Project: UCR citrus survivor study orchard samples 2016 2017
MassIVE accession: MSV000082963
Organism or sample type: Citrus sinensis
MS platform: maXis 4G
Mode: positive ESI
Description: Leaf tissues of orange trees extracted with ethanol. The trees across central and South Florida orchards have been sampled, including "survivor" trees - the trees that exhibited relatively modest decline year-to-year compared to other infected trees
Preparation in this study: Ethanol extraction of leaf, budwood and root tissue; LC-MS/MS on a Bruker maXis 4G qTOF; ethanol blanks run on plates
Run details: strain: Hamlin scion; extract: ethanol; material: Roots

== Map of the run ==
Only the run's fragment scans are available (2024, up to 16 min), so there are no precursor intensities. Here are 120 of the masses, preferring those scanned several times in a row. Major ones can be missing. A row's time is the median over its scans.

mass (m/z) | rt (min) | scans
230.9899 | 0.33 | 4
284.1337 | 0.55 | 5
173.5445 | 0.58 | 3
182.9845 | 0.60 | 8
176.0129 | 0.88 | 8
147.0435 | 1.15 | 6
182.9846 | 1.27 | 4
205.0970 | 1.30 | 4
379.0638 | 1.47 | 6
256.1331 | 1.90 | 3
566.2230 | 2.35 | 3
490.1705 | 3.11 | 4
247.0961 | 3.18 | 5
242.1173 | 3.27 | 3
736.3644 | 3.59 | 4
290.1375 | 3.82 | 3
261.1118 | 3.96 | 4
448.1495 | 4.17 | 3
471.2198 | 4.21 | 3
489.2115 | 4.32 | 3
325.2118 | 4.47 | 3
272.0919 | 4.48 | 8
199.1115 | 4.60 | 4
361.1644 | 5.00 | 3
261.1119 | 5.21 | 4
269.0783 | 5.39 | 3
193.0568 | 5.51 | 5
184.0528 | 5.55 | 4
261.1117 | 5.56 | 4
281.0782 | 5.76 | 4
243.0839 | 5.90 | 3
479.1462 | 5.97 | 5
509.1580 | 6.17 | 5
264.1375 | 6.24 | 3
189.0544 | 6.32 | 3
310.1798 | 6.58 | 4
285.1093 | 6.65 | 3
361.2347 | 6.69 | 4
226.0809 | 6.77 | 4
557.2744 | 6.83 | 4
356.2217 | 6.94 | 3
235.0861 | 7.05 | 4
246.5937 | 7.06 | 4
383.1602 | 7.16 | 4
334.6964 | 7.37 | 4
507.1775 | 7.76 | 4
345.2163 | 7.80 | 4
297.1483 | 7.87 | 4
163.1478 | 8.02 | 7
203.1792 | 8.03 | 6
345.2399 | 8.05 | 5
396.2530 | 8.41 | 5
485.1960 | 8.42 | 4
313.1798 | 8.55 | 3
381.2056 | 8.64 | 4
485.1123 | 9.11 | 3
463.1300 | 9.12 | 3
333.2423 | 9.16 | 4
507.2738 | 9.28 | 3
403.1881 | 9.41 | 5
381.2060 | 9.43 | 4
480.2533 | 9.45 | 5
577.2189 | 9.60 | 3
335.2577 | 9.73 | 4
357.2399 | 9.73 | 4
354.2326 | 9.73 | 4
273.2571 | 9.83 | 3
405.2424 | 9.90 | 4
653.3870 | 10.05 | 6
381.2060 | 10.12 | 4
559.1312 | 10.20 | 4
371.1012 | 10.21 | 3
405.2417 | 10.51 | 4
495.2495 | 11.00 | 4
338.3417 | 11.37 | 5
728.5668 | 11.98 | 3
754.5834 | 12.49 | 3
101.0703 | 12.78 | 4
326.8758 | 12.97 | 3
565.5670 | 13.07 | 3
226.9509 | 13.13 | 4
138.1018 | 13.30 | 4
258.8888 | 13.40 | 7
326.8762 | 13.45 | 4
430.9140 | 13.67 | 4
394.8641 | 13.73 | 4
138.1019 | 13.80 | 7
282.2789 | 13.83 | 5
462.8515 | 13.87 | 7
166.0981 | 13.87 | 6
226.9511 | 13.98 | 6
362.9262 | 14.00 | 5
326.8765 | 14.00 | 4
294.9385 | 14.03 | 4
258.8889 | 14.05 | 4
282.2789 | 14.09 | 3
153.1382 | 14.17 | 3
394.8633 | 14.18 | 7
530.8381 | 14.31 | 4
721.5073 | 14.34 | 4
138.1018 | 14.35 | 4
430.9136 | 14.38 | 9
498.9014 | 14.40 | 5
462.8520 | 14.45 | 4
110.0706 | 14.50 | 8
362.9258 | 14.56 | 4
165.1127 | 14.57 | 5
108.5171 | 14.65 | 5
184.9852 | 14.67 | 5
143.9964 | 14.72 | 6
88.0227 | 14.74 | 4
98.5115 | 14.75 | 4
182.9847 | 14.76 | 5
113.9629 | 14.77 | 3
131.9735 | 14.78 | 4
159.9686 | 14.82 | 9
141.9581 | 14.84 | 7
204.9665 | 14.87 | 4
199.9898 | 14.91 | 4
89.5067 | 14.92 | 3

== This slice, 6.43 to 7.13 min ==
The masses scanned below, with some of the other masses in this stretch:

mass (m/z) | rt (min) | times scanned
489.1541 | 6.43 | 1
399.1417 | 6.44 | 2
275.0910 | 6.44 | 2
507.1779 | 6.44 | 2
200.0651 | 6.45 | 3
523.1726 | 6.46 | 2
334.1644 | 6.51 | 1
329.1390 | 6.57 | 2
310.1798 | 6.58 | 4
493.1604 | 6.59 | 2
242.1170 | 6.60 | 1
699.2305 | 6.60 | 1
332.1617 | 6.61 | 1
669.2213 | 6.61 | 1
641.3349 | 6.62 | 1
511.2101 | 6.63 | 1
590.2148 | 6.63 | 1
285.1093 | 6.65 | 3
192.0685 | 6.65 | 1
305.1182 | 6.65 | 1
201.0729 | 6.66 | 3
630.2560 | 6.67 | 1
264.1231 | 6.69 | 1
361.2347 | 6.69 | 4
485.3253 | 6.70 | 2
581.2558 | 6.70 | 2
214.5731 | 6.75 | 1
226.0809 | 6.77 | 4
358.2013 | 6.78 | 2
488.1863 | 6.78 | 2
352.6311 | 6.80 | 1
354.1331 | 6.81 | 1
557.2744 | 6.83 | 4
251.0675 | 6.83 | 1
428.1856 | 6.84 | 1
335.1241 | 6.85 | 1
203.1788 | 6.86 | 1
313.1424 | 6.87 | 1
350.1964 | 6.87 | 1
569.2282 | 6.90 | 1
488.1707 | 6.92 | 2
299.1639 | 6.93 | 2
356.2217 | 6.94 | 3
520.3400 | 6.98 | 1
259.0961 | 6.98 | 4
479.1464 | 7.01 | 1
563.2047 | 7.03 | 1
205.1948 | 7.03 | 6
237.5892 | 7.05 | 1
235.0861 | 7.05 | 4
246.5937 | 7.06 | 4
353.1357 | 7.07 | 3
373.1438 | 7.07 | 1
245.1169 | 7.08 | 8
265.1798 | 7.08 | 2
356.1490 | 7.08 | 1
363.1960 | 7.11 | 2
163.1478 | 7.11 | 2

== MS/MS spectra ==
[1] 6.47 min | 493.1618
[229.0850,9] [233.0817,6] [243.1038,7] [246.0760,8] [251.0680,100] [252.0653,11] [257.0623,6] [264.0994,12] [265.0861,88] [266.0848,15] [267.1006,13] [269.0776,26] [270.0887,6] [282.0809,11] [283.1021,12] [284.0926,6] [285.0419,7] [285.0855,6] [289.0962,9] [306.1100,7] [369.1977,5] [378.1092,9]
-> C29H26NaO6+; most likely C29H26O6 as [M+Na]+. No structure assigned. A better scan would help confirm this.
Fragment ions:
229.0850: C14H13O3+
233.0817: C13H13O4+
265.0861: C17H13O3+
285.0855: C18H14NaO2+

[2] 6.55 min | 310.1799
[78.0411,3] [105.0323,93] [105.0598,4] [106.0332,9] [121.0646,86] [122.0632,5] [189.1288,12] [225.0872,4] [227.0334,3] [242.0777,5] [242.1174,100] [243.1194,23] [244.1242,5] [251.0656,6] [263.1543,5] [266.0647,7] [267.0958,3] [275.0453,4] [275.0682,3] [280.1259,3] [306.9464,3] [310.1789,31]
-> Best ion formula, uncertain: C20H24NO2+. A better scan would help confirm this.
Fragment ions:
105.0323: C7H5O+
121.0646: C8H9O+ (loss of C12H15NO)
242.1174: C15H16NO2+ (loss of C5H8)
310.1789: precursor

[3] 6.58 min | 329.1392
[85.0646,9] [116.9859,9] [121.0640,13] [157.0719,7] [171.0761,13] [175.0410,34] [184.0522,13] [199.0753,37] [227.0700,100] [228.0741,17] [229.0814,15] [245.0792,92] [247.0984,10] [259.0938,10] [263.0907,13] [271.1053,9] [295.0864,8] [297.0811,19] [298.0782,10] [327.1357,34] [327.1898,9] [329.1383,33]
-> C19H21O5+; most likely C19H20O5 as [M+H]+. No structure assigned. Likely class: Coumarins and derivatives.
Ranked candidates:
C=C(C)C1OC1c1c(OCC2OC2(C)C)ccc2ccc(=O)oc12 as [M+H]+: 0.10
CC(C)CC(=O)OC1c2c(ccc3ccc(=O)oc23)OC(C)(C)C1O as [M+H-H2O]+: 0.05
CC(C)CC(=O)OCC1(C)C=Cc2c(ccc3ccc(=O)oc23)O1 as [M+H]+: 0.04
none of these: 0.81
Fragment ions:
85.0646: C5H9O+
121.0640: C8H9O+
199.0753: C13H11O2+ (loss of C6H10O3)
227.0700: C14H11O3+ (loss of C5H10O2)
245.0792: C14H13O4+ (loss of C5H8O)
259.0938: C15H15O4+ (loss of C4H6O)
263.0907: C14H15O5+ (loss of C5H6)
329.1383: precursor

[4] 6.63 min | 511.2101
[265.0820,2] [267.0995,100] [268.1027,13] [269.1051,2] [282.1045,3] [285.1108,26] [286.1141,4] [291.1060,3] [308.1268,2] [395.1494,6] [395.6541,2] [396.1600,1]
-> Best ion formula, uncertain: C30H32NaO6+.
Fragment ions:
395.1494: C23H23O6+ (loss of C7H9Na)

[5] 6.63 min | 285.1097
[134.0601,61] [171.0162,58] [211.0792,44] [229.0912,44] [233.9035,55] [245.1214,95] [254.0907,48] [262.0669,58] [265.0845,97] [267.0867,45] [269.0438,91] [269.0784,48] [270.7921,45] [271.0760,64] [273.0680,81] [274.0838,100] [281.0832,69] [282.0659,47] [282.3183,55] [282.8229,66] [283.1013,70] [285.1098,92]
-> Best ion formula, uncertain: C15H18NaO4+. A better scan would help confirm this. Much of the strong signal is not assigned to this ion.

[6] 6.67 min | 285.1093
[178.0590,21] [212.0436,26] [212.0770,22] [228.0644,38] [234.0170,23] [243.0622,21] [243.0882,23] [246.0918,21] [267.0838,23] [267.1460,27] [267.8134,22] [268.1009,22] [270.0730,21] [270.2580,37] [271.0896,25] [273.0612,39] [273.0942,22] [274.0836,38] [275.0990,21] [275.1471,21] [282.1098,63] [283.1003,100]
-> Best ion formula, uncertain: C15H18NaO4+. A better scan would help confirm this. Much of the strong signal is not assigned to this ion.

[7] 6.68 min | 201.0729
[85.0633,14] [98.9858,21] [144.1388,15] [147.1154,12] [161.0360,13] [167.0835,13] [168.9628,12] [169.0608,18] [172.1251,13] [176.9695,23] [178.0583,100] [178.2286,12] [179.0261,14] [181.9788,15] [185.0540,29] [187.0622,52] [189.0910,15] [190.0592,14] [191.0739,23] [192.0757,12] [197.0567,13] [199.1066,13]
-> Mass differences fit H2S to 167.0835.

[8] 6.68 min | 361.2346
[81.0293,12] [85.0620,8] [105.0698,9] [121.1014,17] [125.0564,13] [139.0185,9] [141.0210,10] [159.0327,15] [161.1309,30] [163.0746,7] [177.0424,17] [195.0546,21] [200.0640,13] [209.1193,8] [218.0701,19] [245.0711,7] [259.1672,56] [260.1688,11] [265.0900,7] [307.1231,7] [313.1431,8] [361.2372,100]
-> C20H34NaO4+; most likely C20H34O4 as [M+Na]+. No structure assigned.

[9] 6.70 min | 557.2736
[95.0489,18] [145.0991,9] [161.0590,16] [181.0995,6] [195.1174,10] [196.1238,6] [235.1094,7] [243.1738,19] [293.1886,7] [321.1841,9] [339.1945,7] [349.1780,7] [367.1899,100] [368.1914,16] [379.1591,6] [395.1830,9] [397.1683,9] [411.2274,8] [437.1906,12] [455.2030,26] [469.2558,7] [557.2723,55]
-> The ion is C31H41O9+. A better scan would help confirm this.
Fragment ions:
95.0489: C6H7O+
161.0590: C10H9O2+
181.0995: C14H13+
195.1174: C15H15+
235.1094: C17H15O+
243.1738: C17H23O+
293.1886: C21H25O+
321.1841: C22H25O2+
339.1945: C22H27O3+
349.1780: C23H25O3+
367.1899: C23H27O4+ (loss of C8H14O5)
395.1830: C24H27O5+ (loss of C7H14O4)
411.2274: C29H31O2+
437.1906: C26H29O6+ (loss of C5H12O3)
455.2030: C26H31O7+ (loss of C5H10O2)
469.2558: C28H37O6+ (loss of C3H4O3)
557.2723: precursor

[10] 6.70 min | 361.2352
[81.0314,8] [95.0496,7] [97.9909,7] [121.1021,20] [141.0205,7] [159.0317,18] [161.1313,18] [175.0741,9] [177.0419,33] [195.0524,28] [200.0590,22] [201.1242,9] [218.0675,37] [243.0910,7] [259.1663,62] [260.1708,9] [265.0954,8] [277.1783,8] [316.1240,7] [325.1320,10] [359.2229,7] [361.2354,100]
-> C20H34NaO4+; most likely C20H34O4 as [M+Na]+. No structure assigned.

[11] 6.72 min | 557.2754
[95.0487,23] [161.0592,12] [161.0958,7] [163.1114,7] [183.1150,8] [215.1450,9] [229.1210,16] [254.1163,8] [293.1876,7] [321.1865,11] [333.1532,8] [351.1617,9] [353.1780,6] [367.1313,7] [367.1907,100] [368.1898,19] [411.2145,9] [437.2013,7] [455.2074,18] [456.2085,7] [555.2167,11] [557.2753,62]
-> C31H41O9+; most likely C31H40O9 as [M+H]+. No structure assigned.
Ranked candidates for C31H40O9 [M+H]+:
CC(C)CC(=O)OC1CC2C(C)(C)OC3CC(=O)OCC32C2CCC3(C)C(c4ccoc4)OC(=O)C4OC43C12C (in silico): 0.14
CC(=O)OC1CC2C(C)(C)C(=O)C3OC(C)(C)OC3C2(C)C2CCC3(C)C(c4ccoc4)OC(=O)C4OC43C12C: 0.03
none of these: 0.83
Fragment ions:
95.0487: C6H7O+
161.0592: C10H9O2+
161.0958: C11H13O+
163.1114: C11H15O+
183.1150: C14H15+
229.1210: C15H17O2+
293.1876: C21H25O+
321.1865: C22H25O2+
333.1532: C15H25O8+
351.1617: C15H27O9+
353.1780: C15H29O9+
367.1907: C23H27O4+ (loss of C8H14O5)
411.2145: C25H31O5+ (loss of C6H10O4)
455.2074: C26H31O7+ (loss of C5H10O2)
557.2753: precursor

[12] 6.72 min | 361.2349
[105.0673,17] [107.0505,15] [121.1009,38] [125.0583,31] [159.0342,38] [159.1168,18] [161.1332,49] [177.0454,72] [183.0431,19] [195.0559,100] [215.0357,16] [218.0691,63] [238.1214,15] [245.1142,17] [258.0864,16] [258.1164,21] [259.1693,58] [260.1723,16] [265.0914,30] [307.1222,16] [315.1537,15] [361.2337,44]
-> Best ion formula, uncertain: C20H34NaO4+. A better scan would help confirm this. Much of the strong signal is not assigned to this ion.

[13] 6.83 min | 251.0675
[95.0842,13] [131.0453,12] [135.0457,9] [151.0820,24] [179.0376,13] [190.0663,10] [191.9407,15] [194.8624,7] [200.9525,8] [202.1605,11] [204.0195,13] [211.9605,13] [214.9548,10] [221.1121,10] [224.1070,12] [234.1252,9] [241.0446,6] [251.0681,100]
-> The ion is C14H12NaO3+. This ion alone may not settle the call.

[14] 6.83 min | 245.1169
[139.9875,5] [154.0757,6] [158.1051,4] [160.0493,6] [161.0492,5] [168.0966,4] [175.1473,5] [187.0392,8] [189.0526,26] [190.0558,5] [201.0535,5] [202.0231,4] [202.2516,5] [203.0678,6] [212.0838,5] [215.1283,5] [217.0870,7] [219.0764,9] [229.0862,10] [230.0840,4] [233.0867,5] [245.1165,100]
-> The ion is C15H17O3+.

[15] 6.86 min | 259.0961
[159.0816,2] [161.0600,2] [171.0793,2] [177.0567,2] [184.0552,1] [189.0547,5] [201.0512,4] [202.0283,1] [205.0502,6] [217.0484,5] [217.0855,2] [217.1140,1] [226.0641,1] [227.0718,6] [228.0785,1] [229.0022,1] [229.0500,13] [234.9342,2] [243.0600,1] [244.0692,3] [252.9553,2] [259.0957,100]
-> C15H15O4+; most likely C15H14O4 as [M+H]+. No structure assigned. A better scan would help confirm this.
Ranked candidates for C15H14O4 [M+H]+:
Ptaeroxylin, CC1=CCc2c(cc3oc(C)cc(=O)c3c2O)OC1: 0.17
none of these: 0.83
Fragment ions:
161.0600: C10H9O2+ (loss of C5H6O2)
171.0793: C12H11O+ (loss of C3H4O3)
189.0547: C11H9O3+ (loss of C4H6O)
205.0502: C11H9O4+ (loss of C4H6)
217.0484: C12H9O4+ (loss of C3H6)
217.0855: C13H13O3+ (loss of C2H2O)
229.0500: C13H9O4+ (loss of C2H6)
259.0957: precursor

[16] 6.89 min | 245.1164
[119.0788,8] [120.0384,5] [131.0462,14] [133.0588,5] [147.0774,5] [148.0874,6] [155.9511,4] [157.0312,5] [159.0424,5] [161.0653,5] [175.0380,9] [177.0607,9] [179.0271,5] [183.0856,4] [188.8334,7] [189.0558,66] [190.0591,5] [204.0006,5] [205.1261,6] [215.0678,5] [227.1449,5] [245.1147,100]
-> The ion is C15H17O3+.

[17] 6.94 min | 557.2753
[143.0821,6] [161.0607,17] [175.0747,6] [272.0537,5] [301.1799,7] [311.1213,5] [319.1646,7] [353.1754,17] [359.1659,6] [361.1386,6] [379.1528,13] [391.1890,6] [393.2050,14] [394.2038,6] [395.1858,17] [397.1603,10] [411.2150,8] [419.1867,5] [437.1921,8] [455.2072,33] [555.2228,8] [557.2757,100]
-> Mass differences fit C6H10O4 to 411.2150.

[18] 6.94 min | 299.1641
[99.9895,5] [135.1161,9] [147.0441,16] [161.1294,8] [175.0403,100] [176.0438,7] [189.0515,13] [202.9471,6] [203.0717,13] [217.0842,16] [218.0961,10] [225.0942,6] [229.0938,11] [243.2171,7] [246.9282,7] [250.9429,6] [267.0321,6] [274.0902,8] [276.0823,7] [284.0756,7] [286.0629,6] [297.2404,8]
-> The ion is C19H23O3+.

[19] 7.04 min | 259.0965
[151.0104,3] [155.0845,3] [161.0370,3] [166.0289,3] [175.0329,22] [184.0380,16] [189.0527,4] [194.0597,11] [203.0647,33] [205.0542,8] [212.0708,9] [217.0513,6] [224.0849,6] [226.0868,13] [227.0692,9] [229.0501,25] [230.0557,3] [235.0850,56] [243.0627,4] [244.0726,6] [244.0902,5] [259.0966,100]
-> C15H15O4+; most likely C15H14O4 as [M+H]+. No structure assigned. Much of the strong signal is not assigned to this ion.

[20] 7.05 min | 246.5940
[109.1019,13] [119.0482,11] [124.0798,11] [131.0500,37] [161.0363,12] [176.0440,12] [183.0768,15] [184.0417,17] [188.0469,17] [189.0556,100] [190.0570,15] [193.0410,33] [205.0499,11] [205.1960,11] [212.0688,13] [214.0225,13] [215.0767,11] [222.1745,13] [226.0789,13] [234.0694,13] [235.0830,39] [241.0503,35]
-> No confident match or formula.

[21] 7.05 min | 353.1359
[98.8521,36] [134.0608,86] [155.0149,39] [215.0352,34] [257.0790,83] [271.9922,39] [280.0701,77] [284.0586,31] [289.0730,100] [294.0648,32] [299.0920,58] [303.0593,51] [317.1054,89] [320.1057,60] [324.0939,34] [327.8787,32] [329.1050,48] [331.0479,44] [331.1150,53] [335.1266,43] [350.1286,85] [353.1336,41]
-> Best ion formula, uncertain: C21H21O5+. A better scan would help confirm this. Much of the strong signal is not assigned to this ion.

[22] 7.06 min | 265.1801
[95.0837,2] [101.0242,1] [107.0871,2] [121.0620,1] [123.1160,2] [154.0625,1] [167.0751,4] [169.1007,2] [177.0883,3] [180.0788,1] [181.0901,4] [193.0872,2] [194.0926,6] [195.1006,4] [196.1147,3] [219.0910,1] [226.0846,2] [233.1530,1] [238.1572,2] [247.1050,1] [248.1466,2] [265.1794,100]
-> Best ion formula, uncertain: C16H25O3+.

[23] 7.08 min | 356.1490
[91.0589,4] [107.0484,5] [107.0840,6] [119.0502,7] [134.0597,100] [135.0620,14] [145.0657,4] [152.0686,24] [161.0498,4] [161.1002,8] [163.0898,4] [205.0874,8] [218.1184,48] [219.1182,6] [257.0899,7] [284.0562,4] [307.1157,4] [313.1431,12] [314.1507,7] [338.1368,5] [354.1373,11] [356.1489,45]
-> C20H22NO5+; most likely C20H21NO5 as [M+H]+. No structure assigned.
Fragment ions:
107.0484: C7H7O+
107.0840: C8H11+
119.0502: C8H7O+
134.0597: C8H8NO+
218.1184: C13H16NO2+ (loss of C7H6O3)
284.0562: C15H10NO5+ (loss of C5H12)
313.1431: C19H21O4+ (loss of HNCO)
338.1368: C20H20NO4+ (loss of H2O)
356.1489: precursor

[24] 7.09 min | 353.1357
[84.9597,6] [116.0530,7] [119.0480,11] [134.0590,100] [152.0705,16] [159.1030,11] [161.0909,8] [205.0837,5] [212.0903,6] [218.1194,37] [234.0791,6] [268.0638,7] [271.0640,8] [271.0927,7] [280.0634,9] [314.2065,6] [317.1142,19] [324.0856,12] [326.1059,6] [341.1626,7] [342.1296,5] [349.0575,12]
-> Best ion formula, uncertain: C21H21O5+. A better scan would help confirm this. Much of the strong signal is not assigned to this ion.

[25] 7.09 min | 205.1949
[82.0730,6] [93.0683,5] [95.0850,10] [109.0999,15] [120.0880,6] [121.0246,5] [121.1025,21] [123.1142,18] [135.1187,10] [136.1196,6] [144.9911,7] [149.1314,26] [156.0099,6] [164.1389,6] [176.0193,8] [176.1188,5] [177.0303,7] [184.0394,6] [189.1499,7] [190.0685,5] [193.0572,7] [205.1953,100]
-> The ion is C15H25+.

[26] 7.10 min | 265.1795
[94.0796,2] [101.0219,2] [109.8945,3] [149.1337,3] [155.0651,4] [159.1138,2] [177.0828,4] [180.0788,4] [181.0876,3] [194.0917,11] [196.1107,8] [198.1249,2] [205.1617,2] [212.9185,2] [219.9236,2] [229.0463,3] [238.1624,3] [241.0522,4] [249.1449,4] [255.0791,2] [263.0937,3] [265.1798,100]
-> Best ion formula, uncertain: C16H25O3+.

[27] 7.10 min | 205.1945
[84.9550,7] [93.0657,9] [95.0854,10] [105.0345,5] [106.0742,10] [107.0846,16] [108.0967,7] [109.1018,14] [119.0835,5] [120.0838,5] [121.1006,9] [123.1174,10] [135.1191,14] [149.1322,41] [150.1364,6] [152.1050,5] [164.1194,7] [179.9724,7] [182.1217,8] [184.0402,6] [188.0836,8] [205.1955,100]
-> The ion is C15H25+.

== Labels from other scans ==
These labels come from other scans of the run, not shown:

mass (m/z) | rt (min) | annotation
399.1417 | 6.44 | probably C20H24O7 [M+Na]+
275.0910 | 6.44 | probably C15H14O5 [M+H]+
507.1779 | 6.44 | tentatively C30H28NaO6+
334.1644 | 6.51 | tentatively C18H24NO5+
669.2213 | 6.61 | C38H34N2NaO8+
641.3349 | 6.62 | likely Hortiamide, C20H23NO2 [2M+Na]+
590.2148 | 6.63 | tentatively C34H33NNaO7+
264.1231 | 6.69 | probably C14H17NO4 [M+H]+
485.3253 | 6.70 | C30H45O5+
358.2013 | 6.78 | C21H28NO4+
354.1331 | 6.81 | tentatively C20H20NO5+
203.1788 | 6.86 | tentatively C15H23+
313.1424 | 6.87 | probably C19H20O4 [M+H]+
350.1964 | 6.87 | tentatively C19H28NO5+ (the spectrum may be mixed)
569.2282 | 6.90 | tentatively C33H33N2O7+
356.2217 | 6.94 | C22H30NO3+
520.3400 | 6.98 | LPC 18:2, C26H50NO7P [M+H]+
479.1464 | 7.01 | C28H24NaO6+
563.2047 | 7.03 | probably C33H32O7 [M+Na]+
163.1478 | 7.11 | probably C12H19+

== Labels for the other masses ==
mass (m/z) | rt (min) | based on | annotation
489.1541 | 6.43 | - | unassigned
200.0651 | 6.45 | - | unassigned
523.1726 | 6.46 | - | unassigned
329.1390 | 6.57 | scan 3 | probably C19H20O5 [M+H]+
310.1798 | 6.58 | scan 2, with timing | probably [M+H]+ of the molecule that gives 641.3349 (likely Hortiamide)
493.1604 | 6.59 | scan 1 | probably C29H26O6 [M+Na]+
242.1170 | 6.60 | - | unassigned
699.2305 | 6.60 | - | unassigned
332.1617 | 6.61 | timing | probably [M+Na]+ of the molecule that gives 641.3349 (likely Hortiamide)
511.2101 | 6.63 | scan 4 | tentatively C30H32NaO6+
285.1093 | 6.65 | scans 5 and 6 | tentatively C15H18NaO4+ (the spectrum may be mixed)
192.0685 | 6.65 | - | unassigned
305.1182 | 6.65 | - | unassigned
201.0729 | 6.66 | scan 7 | unassigned
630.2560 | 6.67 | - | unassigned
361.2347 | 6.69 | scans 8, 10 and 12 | probably C20H34O4 [M+Na]+
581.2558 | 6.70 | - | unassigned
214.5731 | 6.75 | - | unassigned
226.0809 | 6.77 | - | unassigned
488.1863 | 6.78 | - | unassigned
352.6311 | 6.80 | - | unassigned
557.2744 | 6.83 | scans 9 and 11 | probably C31H40O9 [M+H]+
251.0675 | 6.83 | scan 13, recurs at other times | probably C14H12NaO3+ (perhaps background, or a peak's tail)
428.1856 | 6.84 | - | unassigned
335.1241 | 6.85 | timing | probably [M+Na]+ of the molecule that gives 313.1424 (C19H20O4)
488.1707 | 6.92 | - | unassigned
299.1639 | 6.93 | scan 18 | probably C19H23O3+
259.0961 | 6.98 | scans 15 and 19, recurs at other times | probably C15H14O4 [M+H]+ (perhaps background, or a peak's tail)
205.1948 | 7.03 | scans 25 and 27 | probably C15H25+
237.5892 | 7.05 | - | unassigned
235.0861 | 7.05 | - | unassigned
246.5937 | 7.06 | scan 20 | unassigned
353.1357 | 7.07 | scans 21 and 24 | tentatively C21H21O5+ (the spectrum may be mixed)
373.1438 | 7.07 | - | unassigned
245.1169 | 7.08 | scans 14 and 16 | probably C15H17O3+
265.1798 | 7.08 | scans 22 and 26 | tentatively C16H25O3+
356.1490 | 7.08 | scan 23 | probably C20H21NO5 [M+H]+
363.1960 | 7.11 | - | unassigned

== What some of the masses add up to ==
- At 6.62 min, 3 masses probably come from one molecule, likely Hortiamide (C20H23NO2): 641.3349 [2M+Na]+, 310.1798 [M+H]+ and 332.1617 [M+Na]+.
- At 6.87 min, 2 masses probably come from one molecule, C19H20O4: 313.1424 [M+H]+ and 335.1241 [M+Na]+.